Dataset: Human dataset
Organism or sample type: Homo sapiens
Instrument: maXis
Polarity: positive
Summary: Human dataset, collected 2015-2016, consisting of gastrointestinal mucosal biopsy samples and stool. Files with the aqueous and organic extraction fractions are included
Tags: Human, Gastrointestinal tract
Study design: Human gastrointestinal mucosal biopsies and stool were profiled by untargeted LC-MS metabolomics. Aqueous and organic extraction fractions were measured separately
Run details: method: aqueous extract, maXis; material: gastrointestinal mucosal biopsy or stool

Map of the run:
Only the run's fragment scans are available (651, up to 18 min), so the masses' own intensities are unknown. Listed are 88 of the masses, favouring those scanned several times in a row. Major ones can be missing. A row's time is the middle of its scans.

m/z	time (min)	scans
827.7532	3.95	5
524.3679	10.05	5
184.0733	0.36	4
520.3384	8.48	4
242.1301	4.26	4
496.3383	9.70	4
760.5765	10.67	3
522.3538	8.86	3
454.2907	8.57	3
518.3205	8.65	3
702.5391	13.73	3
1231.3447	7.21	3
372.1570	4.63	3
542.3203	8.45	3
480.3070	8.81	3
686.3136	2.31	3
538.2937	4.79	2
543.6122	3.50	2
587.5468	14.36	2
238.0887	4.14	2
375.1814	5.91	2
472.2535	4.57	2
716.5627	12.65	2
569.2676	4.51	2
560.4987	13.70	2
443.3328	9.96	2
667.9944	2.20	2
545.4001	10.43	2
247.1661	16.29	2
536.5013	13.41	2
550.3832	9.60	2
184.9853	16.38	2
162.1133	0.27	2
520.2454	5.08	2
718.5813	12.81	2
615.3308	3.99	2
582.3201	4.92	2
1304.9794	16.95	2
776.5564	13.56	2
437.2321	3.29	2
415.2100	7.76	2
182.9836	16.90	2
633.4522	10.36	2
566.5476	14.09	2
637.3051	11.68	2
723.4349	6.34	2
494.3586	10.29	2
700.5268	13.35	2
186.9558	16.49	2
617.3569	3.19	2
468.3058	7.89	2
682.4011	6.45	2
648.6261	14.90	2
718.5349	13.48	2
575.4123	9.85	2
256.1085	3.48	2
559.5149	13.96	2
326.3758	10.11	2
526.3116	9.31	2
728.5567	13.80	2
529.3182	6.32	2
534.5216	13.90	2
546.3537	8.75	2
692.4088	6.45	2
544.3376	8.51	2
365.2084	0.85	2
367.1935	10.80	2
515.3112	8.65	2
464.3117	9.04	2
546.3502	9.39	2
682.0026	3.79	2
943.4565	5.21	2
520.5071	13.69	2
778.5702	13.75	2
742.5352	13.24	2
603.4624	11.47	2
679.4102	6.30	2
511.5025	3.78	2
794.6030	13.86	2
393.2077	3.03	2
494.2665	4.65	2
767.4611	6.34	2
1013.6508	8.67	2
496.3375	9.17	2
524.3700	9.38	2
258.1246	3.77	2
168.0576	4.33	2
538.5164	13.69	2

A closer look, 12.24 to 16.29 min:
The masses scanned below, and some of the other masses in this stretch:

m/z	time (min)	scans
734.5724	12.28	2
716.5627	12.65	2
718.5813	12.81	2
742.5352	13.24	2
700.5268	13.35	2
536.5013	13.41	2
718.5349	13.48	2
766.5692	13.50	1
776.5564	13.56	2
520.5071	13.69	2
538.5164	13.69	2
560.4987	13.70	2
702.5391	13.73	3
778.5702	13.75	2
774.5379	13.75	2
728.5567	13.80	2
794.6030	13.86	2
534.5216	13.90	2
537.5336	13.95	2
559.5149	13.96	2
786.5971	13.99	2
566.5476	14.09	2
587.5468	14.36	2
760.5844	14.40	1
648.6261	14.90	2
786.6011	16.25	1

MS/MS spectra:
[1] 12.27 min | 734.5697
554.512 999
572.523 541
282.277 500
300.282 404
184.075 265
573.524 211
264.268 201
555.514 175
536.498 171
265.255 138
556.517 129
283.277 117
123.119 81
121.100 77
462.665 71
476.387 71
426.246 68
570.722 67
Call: C40H80NO10+; most likely C40H79NO10 as [M+H]+. No structure assigned. This scan alone may not settle the call.
Peak formulas, by exact mass: 184.075 C12H10NO+ | 264.268 C18H34N+ | 265.255 C18H33O+ | 554.512 C34H68NO4+ | 572.523 C34H70NO5+

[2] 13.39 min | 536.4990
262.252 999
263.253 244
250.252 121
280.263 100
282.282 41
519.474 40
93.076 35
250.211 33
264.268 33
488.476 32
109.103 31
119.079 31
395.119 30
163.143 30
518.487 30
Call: C34H66NO3+; most likely C34H65NO3 as [M+H]+. No structure assigned.
Peak formulas, by exact mass: 250.252 C17H32N+ | 262.252 C18H32N+ | 280.263 C18H34NO+ | 282.282 C18H36NO+

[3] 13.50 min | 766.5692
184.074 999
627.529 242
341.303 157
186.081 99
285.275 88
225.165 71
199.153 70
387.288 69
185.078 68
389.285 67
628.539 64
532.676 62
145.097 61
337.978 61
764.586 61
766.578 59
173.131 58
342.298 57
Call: ether phosphatidylcholine; PC O-36:5; C44H80NO7P; [M+H]+.
Peak formulas, by exact mass: 184.074 C5H15NO4P+ | 225.165 C17H21+ | 341.303 C21H41O3+ | 387.288 C25H39O3+ | 766.578 C44H81NO7P+ precursor

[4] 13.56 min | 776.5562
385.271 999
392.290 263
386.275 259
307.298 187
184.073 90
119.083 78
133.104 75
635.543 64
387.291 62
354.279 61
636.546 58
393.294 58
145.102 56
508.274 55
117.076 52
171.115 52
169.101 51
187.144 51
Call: Composition C45H79NO7P+; not identified further. Class: Glycerophospholipids.
Peak formulas, by exact mass: 145.102 C11H13+ | 169.101 C13H13+ | 184.073 C5H15NO4P+ | 385.271 C18H42O6P+ | 387.291 C25H39O3+ | 635.543 C43H71O3+ | 636.546 C39H75NO3P+

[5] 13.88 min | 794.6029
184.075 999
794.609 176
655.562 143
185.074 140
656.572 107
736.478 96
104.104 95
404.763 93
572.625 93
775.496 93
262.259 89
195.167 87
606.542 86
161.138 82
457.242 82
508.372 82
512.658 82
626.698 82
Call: Lipid: PC O-38:5 (C46H84NO7P, [M+H]+).
Peak formulas, by exact mass: 656.572 C39H79NO4P+ | 794.609 C46H85NO7P+ precursor

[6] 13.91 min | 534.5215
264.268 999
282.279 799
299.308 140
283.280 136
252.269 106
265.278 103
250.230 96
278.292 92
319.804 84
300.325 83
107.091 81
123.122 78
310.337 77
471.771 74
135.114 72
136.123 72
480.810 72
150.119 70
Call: Fragments are those of a ceramide. Mass fits Cer 18:1;O2/17:0, C35H69NO3, as [M+H-H2O]+.
Peak formulas, by exact mass: 252.269 C17H34N+ | 264.268 C18H34N+ | 282.279 C18H36NO+ | 300.325 C19H42NO+

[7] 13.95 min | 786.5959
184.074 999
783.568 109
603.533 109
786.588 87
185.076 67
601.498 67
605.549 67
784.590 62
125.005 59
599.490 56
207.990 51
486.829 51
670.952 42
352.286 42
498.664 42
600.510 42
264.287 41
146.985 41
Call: Composition C44H85NO8P+; not identified further. Class: Glycerophospholipids.
Peak formulas, by exact mass: 146.985 C4H4O4P+ | 184.074 C5H15NO4P+ | 352.286 C21H38NO3+ | 600.510 C35H71NO4P+ | 601.498 C35H70O5P+

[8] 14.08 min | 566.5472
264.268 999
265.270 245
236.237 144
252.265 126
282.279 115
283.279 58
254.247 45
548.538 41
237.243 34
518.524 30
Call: [M+H]+ of Cer 18:1;O2/18:0, C36H71NO3 (rule-based lipid annotation).
Peak formulas, by exact mass: 236.237 C16H30N+ | 254.247 C16H32NO+ | 264.268 C18H34N+ | 282.279 C18H36NO+ | 548.538 C36H70NO2+ (H2O lost)

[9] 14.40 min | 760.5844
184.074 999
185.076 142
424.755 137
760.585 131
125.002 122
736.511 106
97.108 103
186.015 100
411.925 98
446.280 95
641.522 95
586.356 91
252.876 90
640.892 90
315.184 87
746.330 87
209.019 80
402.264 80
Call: Fragments are those of a phosphatidylcholine. Mass fits PC 34:1, C42H82NO8P, as [M+H]+.
Peak formulas, by exact mass: 184.074 C5H15NO4P+ | 186.015 C3H9NO6P+ | 641.522 C41H69O5+ | 760.585 C42H83NO8P+ precursor

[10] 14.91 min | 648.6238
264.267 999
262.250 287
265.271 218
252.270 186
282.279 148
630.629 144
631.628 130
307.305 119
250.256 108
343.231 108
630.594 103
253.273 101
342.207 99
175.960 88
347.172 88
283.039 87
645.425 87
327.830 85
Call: Lipid: Cer 18:1;O2/24:1 (C42H81NO3, [M+H]+).
Peak formulas, by exact mass: 250.256 C17H32N+ | 252.270 C17H34N+ | 282.279 C18H36NO+

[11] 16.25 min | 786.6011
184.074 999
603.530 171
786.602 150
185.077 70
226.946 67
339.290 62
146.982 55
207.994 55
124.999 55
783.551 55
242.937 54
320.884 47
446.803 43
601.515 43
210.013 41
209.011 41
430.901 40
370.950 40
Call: Composition C44H85NO8P+; not identified further. Class: Glycerophospholipids.
Peak formulas, by exact mass: 124.999 C2H6O4P+ | 184.074 C5H15NO4P+ | 339.290 C21H39O3+ | 786.602 C44H85NO8P+ precursor

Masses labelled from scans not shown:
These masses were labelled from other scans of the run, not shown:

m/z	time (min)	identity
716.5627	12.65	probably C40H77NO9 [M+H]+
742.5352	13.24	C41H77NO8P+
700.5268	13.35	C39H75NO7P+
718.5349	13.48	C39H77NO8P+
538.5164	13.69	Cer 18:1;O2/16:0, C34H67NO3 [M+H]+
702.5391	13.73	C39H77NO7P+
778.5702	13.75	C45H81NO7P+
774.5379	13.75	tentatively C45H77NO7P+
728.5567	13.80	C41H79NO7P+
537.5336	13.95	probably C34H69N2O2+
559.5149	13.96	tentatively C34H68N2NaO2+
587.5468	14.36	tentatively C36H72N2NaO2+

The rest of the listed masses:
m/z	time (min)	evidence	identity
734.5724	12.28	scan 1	probably C40H79NO10 [M+H]+
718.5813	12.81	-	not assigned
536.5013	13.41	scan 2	probably C34H65NO3 [M+H]+
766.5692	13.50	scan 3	PC O-36:5, C44H80NO7P [M+H]+
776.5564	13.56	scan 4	C45H79NO7P+
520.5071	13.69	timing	probably [M+H-H2O]+ of the molecule that gives 538.5164 (Cer 18:1;O2/16:0)
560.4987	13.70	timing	probably [M+Na]+ of the molecule that gives 538.5164 (Cer 18:1;O2/16:0)
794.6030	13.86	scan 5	PC O-38:5, C46H84NO7P [M+H]+
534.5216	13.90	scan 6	Cer 18:1;O2/17:0, C35H69NO3 [M+H-H2O]+
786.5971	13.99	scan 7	C44H85NO8P+
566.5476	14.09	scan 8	Cer 18:1;O2/18:0, C36H71NO3 [M+H]+
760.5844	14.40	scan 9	PC 34:1, C42H82NO8P [M+H]+
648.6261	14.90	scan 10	Cer 18:1;O2/24:1, C42H81NO3 [M+H]+
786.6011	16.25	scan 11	C44H85NO8P+

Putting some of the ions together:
- At 13.69 min, 3 masses probably come from one molecule, Cer 18:1;O2/16:0 (C34H67NO3): 538.5164 [M+H]+, 560.4987 [M+Na]+ and 520.5071 [M+H-H2O]+.